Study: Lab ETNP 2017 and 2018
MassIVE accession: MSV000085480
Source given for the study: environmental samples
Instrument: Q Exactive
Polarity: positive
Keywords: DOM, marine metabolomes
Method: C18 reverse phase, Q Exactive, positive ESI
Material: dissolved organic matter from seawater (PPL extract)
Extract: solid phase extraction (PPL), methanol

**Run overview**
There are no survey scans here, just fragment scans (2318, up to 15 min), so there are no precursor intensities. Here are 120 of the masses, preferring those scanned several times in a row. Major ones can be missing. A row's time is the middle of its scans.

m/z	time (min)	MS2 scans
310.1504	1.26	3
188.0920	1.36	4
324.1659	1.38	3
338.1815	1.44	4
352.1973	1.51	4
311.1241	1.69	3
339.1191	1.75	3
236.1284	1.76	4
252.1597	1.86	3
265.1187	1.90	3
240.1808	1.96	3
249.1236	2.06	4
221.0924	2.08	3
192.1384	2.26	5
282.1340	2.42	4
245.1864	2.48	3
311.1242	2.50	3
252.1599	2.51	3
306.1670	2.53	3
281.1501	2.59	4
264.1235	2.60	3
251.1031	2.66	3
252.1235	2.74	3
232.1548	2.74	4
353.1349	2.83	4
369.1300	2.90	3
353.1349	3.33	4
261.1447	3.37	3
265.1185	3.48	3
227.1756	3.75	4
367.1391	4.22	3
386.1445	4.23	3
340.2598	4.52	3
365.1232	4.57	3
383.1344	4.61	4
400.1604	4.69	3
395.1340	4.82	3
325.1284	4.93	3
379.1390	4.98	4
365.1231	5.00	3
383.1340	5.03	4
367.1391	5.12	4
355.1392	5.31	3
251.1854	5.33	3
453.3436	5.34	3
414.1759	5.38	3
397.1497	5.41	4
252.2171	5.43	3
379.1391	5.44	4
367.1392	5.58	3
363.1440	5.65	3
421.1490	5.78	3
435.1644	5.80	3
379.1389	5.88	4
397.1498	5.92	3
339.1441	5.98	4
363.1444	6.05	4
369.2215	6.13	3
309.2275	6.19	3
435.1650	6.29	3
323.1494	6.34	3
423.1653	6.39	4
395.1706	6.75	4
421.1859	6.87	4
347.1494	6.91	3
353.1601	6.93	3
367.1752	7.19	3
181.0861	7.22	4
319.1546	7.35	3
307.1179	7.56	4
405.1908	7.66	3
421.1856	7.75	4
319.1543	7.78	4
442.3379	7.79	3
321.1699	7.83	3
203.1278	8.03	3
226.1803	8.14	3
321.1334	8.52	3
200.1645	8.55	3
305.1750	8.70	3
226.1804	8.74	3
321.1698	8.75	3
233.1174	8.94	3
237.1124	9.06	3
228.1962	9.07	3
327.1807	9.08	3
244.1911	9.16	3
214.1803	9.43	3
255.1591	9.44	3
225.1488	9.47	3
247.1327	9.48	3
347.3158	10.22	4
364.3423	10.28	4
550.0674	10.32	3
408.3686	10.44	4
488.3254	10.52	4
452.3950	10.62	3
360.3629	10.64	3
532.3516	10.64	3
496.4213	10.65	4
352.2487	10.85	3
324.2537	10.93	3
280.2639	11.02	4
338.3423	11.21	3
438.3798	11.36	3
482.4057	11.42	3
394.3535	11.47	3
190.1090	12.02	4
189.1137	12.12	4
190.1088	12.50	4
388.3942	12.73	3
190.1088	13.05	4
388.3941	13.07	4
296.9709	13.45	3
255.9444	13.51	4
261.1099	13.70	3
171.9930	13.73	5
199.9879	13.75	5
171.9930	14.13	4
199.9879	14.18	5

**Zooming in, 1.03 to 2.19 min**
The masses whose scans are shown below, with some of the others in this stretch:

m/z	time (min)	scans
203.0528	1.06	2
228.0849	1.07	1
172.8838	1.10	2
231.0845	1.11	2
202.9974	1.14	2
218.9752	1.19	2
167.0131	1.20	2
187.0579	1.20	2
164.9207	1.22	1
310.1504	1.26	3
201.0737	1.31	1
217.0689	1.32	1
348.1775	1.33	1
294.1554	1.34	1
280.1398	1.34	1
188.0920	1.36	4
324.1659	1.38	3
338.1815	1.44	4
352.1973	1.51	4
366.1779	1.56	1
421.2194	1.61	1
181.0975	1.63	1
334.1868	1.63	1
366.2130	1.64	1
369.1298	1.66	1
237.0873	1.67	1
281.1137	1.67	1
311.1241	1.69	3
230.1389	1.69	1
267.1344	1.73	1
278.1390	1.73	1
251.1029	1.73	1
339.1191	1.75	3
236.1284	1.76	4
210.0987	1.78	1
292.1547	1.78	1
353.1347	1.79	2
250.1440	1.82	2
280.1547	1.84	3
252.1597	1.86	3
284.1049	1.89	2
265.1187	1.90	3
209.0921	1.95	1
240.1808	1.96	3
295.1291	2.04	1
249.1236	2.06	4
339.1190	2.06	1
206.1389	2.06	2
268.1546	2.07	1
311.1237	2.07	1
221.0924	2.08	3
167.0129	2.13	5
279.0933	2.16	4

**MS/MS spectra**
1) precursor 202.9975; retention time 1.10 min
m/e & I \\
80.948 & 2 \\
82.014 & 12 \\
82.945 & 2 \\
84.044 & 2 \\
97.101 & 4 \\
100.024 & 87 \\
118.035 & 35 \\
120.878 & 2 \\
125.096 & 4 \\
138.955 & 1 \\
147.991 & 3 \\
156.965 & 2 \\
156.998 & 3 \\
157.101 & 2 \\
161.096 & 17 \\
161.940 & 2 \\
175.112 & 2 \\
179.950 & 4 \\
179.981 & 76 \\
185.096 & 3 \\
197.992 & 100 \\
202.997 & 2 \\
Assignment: Probably not a sample metabolite as such: magnesium adduct ion, MgC4H7N2O4S+.

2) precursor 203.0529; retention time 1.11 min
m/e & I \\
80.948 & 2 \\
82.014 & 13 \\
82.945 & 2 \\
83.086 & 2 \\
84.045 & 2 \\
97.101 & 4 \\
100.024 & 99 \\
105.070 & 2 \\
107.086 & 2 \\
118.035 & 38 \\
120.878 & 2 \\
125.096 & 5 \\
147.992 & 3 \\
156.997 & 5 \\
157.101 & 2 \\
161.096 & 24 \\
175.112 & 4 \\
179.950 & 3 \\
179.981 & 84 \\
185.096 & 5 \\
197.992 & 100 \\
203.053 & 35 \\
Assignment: Best ion formula, uncertain: C6H12NaO6+. This scan alone may not settle the call. Much of the strong signal is not assigned to this ion.

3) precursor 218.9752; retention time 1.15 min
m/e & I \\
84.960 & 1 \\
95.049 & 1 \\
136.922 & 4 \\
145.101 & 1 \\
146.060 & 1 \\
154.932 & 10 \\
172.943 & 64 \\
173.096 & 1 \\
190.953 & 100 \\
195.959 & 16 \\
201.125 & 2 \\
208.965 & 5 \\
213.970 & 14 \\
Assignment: Reads as inorganic or metal-containing ion.

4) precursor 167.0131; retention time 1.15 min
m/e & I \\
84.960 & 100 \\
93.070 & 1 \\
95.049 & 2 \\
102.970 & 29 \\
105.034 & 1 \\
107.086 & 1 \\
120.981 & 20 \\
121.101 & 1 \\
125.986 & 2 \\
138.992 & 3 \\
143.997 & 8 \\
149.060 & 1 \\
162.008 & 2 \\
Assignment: Reads as inorganic or metal-containing ion.

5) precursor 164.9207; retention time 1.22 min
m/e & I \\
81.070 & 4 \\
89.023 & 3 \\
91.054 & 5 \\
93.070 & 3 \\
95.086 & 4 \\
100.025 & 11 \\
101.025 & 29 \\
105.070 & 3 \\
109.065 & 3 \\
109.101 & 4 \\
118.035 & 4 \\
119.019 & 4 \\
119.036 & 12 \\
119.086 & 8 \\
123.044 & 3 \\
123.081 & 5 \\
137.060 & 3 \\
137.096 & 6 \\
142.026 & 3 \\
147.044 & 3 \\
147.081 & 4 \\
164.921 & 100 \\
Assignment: No annotation.

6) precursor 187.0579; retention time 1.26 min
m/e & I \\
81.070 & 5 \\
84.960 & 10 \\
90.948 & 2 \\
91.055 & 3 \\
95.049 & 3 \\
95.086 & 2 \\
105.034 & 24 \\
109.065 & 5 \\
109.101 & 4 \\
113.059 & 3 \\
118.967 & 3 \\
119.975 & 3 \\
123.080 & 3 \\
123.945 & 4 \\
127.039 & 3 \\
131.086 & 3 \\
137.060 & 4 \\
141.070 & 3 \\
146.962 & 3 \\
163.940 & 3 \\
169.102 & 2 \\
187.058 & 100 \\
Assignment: Best ion formula, uncertain: C6H12NaO5+. This spectrum alone may not be enough to confirm it.

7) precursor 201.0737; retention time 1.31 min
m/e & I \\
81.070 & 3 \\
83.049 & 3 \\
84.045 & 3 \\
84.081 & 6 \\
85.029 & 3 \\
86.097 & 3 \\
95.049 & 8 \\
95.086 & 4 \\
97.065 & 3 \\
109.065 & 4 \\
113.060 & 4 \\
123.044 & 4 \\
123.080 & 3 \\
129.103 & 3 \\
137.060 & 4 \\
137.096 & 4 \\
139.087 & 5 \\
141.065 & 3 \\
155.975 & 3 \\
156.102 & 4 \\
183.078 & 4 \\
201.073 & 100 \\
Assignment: By mass alone: 84.045 C4H6NO+.

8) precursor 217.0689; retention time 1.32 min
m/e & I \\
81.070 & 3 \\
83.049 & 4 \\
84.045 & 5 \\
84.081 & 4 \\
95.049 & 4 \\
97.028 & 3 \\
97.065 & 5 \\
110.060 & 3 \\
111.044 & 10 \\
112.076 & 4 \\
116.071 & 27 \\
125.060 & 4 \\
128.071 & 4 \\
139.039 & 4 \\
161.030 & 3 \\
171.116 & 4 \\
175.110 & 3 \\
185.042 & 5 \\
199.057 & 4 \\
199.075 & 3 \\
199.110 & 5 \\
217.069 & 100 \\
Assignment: Losses from the precursor: CH4O to 185.042. By mass alone: 139.039 C7H7O3+, 112.076 C6H10NO+, 111.044 C6H7O2+, 110.060 C6H8NO+, 97.065 C6H9O+, 97.028 C5H5O2+, 95.049 C6H7O+, 84.045 C4H6NO+, 83.049 C5H7O+, 81.070 C6H9+.

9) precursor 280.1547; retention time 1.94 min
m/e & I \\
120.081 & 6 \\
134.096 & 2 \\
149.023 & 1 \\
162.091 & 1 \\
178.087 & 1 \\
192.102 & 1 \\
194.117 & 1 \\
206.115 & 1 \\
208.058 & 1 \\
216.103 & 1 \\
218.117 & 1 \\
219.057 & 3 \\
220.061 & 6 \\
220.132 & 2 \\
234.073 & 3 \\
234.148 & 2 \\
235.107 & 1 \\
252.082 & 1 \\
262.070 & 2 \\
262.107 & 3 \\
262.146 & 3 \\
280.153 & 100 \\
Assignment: Ion formula C15H22NO4+; adduct and structure open.

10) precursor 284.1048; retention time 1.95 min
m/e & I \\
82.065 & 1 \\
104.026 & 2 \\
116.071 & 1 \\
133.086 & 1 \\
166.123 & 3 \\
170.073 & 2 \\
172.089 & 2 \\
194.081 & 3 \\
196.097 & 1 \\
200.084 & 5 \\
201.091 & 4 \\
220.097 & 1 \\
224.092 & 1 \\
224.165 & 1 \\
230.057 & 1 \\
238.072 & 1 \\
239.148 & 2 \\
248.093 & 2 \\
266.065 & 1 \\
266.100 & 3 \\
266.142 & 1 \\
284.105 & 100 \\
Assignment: By mass alone: 166.123 C10H16NO+, 116.071 C5H10NO2+, 82.065 C5H8N+.

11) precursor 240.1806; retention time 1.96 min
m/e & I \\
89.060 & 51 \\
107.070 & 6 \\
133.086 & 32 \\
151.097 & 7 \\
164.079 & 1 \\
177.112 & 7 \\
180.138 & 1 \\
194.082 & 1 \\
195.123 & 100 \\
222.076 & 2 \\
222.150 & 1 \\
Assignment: Likely 3,6,9,12-Tetraoxatetradecan-1-ol, CCOCCOCCOCCOCCO (C10H22O5, [M+NH4]+). Likely class: Organooxygen compounds.
Assigned peaks: 195.123 C8H19O5+; 177.112 C8H17O4+; 151.097 C6H15O4+ (*OCCOCCOCCO); 107.070 C4H11O3+ (*OCCOCCO); 89.060 C4H9O2+
Ranked candidates for C10H22O5 [M+NH4]+: 3,6,9,12-Tetraoxatetradecan-1-ol, CCOCCOCCOCCOCCO: 73%; none of these: 27%

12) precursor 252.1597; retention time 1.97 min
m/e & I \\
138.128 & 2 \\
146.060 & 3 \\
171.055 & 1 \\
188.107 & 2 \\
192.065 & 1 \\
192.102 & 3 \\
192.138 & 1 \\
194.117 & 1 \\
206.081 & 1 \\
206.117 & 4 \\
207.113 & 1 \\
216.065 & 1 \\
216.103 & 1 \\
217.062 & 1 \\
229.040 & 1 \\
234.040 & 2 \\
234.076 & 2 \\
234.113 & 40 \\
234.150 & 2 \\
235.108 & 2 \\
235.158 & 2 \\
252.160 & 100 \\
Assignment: Ion formula C14H22NO3+; adduct and structure open. This scan alone may not settle the call.

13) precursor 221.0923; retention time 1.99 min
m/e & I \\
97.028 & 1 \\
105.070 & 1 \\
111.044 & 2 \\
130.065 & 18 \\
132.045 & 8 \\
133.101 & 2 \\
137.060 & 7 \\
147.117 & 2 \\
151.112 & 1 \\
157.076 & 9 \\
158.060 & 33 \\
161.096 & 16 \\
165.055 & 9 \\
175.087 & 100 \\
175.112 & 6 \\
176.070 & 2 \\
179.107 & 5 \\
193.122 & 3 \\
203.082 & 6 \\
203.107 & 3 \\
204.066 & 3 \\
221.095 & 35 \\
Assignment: [M+H]+ of C11H12N2O3; best candidate, uncertain: Oxindolylalanine, NC(CC1C(=O)Nc2ccccc21)C(=O)O.
Assigned peaks: 221.095 C11H13N2O3+ (precursor); 203.082 C11H11N2O2+; 175.087 C10H11N2O+; 165.055 C9H9O3+; 158.060 C10H8NO+; 157.076 C10H9N2+; 137.060 C8H9O2+; 132.045 C8H6NO+; 130.065 C9H8N+
Ranked candidates for C11H12N2O3 [M+H]+: Oxindolylalanine, NC(CC1C(=O)Nc2ccccc21)C(=O)O: 62%; O=C(O)C1CC2c3ccccc3NOC2N1: 4%; 2-(3-amino-2-oxo-3,4-dihydro-1H-quinolin-4-yl)acetic acid, NC1C(=O)Nc2ccccc2C1CC(=O)O: 4%; O=C(O)C1CC2(O)c3ccccc3NC2N1: 3%; none of these: 27%

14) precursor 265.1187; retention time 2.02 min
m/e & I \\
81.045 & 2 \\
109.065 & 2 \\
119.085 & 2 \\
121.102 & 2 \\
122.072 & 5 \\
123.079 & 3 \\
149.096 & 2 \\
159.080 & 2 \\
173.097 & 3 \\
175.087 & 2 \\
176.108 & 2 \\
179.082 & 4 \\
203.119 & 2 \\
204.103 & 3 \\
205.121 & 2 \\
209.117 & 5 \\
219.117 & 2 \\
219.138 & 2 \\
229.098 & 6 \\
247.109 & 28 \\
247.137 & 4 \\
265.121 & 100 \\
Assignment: Losses from the precursor: H2O to 247.109, 2 H2O to 229.098. Ranked ion formulas (unconfirmed): C13H17N2O4+, score 0.84. If right, neutral C13H16N2O4, [M+H]+. Assuming C13H17N2O4+: fragment formulas: 247.109 C13H15N2O3+, 229.098 C13H13N2O2+, 209.117 C12H17O3+, 204.103 C12H14NO2+, 203.119 C12H15N2O+, 179.082 C9H11N2O2+, 176.108 C11H14NO+, 175.087 C10H11N2O+, 173.097 C12H13O+, 159.080 C11H11O+, 149.096 C10H13O+, 121.102 C9H13+, 119.085 C9H11+, 109.065 C7H9O+, 81.045 C4H5N2+.

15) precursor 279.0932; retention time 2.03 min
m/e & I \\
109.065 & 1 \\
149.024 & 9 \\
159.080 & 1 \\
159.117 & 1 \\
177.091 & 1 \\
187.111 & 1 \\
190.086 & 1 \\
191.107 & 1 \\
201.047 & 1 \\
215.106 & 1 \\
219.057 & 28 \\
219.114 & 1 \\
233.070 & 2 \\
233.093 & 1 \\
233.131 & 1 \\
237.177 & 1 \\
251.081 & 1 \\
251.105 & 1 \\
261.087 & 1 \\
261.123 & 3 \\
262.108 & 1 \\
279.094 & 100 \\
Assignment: Best ion formula, uncertain: C18H16OP+.

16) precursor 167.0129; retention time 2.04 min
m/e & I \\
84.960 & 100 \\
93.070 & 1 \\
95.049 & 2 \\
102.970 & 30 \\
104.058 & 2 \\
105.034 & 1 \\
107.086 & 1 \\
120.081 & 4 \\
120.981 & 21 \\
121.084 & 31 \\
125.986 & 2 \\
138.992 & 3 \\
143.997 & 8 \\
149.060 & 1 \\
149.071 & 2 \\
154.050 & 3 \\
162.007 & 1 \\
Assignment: Reads as inorganic or metal-containing ion. This scan alone may not settle the call.

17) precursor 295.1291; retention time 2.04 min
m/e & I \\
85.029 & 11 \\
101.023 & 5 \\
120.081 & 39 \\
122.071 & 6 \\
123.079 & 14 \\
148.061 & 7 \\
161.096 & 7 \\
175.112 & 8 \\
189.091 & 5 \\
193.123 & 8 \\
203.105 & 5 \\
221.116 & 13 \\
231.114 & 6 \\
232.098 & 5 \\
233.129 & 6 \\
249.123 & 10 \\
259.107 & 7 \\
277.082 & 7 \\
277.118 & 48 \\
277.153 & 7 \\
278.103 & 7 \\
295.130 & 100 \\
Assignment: Ion formula C14H19N2O5+; adduct and structure open. This scan alone may not settle the call.
Assigned peaks: 295.130 C14H19N2O5+ (precursor); 278.103 C14H16NO5+; 277.118 C14H17N2O4+; 259.107 C14H15N2O3+; 249.123 C13H17N2O3+; 233.129 C13H17N2O2+; 232.098 C13H14NO3+; 193.123 C12H17O2+; 189.091 C12H13O2+; 175.112 C12H15O+; 161.096 C11H13O+; 148.061 C5H10NO4+; 120.081 C8H10N+; 101.023 C4H5O3+; 85.029 C4H5O2+

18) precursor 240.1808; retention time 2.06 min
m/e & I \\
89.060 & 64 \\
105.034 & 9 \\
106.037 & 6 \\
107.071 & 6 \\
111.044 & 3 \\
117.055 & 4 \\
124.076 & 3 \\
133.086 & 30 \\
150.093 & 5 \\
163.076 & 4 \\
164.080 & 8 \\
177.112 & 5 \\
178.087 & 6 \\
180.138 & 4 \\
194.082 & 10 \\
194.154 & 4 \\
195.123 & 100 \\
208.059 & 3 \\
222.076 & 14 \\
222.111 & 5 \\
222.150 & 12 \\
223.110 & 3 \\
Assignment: C10H26NO5+; most likely C10H22O5 as [M+NH4]+. No structure assigned. This scan alone may not settle the call.
Assigned peaks: 195.123 C8H19O5+; 177.112 C8H17O4+; 107.071 C4H11O3+; 89.060 C4H9O2+

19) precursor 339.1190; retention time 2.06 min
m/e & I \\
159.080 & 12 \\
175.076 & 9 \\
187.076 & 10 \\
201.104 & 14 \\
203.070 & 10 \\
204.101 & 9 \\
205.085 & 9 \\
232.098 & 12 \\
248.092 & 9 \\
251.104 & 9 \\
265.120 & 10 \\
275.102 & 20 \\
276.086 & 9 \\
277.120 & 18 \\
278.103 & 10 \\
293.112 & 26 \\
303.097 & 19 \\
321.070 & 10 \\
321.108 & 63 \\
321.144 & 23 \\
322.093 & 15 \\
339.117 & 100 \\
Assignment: Ion formula C15H19N2O7+; adduct and structure open. This scan alone may not settle the call.
Assigned peaks: 339.117 C15H19N2O7+ (precursor); 322.093 C15H16NO7+; 321.108 C15H17N2O6+; 278.103 C14H16NO5+; 276.086 C14H14NO5+; 248.092 C13H14NO4+; 203.070 C12H11O3+; 187.076 C12H11O2+; 175.076 C11H11O2+; 159.080 C11H11O+

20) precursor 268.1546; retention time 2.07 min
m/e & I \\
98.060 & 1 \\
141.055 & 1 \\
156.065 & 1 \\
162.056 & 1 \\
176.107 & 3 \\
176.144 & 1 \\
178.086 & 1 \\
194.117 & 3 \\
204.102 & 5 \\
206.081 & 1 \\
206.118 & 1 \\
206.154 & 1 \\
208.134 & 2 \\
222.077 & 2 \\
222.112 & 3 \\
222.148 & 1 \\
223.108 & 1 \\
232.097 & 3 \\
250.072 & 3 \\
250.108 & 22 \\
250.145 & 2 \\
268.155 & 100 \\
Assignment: Ion formula C14H22NO4+; adduct and structure open.

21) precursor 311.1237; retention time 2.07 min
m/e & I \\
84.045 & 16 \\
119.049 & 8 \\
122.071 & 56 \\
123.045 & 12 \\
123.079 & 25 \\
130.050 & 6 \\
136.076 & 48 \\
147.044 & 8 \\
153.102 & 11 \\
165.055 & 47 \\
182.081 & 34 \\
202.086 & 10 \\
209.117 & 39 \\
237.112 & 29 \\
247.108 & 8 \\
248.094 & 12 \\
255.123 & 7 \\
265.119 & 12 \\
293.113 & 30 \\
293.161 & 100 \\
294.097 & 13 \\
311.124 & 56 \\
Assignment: Ion formula C14H19N2O6+; adduct and structure open. Likely class: Carboxylic acids and derivatives.
Assigned peaks: 311.124 C14H19N2O6+ (precursor); 294.097 C14H16NO6+; 293.113 C14H17N2O5+; 265.119 C13H17N2O4+; 255.123 C13H19O5+; 247.108 C13H15N2O3+; 237.112 C13H17O4+; 209.117 C12H17O3+; 202.086 C12H12NO2+; 182.081 C9H12NO3+; 165.055 C9H9O3+; 153.102 C8H13N2O+; 147.044 C9H7O2+; 136.076 C8H10NO+; 130.050 C5H8NO3+; 123.045 C7H7O2+; 119.049 C8H7O+; 84.045 C4H6NO+

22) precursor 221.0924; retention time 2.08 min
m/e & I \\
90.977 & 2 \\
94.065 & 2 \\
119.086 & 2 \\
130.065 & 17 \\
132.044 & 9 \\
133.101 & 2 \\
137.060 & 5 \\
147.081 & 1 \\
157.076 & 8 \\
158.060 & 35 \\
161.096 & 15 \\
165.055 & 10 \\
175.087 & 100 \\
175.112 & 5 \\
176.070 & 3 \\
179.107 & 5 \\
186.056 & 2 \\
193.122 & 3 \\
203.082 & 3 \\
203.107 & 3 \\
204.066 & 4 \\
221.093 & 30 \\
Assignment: [M+H]+ of C11H12N2O3; best candidate, uncertain: Oxindolylalanine, NC(CC1C(=O)Nc2ccccc21)C(=O)O.
Assigned peaks: 221.093 C11H13N2O3+ (precursor); 175.087 C10H11N2O+; 165.055 C9H9O3+; 158.060 C10H8NO+; 157.076 C10H9N2+; 137.060 C8H9O2+; 132.044 C8H6NO+; 130.065 C9H8N+
Ranked candidates for C11H12N2O3 [M+H]+: Oxindolylalanine, NC(CC1C(=O)Nc2ccccc21)C(=O)O: 62%; O=C(O)C1CC2c3ccccc3NOC2N1: 4%; 2-(3-amino-2-oxo-3,4-dihydro-1H-quinolin-4-yl)acetic acid, NC1C(=O)Nc2ccccc2C1CC(=O)O: 4%; O=C(O)C1CC2(O)c3ccccc3NC2N1: 3%; none of these: 27%

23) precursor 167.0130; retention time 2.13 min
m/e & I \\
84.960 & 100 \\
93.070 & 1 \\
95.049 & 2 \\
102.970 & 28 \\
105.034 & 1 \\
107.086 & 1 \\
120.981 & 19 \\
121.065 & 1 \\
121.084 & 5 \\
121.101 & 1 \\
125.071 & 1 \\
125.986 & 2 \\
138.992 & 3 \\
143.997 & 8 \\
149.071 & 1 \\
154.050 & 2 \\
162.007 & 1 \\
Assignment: Reads as inorganic or metal-containing ion.

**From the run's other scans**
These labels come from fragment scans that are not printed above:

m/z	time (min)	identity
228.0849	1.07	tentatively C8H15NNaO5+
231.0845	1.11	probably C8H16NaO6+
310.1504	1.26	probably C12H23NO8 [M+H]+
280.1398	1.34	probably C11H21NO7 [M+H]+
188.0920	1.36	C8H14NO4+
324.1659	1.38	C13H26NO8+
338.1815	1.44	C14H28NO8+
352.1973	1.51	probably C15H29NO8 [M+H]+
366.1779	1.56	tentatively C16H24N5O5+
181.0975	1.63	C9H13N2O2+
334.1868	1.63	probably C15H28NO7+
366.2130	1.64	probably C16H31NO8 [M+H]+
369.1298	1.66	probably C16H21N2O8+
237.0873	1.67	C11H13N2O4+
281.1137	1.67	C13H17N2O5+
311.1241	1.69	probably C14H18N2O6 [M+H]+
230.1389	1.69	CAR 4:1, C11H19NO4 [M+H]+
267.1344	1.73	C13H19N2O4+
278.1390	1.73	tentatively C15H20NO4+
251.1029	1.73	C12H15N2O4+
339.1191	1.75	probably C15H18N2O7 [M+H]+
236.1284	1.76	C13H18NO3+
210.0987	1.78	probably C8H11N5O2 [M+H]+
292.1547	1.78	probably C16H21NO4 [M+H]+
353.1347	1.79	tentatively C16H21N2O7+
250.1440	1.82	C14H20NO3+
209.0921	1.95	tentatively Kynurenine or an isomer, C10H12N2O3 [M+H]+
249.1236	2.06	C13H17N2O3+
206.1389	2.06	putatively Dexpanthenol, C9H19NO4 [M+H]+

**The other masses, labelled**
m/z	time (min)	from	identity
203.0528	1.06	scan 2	tentatively C6H12NaO6+ (the spectrum may be mixed)
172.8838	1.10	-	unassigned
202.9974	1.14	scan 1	probably a magnesium adduct ion
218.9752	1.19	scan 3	probably an inorganic or metal-containing ion
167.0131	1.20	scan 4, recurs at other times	probably an inorganic or metal-containing ion (perhaps background, or a peak's tail)
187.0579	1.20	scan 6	tentatively C6H12NaO5+
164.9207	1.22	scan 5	unassigned
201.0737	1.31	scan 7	unassigned
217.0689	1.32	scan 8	unassigned
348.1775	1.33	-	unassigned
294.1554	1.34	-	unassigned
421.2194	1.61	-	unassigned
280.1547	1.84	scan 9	probably C15H22NO4+
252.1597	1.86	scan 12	probably C14H22NO3+
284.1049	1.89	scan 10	unassigned
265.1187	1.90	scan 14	unassigned
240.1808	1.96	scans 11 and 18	likely 3,6,9,12-Tetraoxatetradecan-1-ol, C10H22O5 [M+NH4]+, usually a lab contaminant
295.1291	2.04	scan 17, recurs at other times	probably C14H19N2O5+ (perhaps background, or a peak's tail)
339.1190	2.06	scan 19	probably C15H19N2O7+
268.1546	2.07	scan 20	probably C14H22NO4+
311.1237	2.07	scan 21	C14H19N2O6+
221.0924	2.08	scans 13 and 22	tentatively Oxindolylalanine, C11H12N2O3 [M+H]+
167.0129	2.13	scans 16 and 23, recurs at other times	probably an inorganic or metal-containing ion (perhaps background, or a peak's tail)
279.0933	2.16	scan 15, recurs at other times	tentatively C18H16OP+ (perhaps background, or a peak's tail)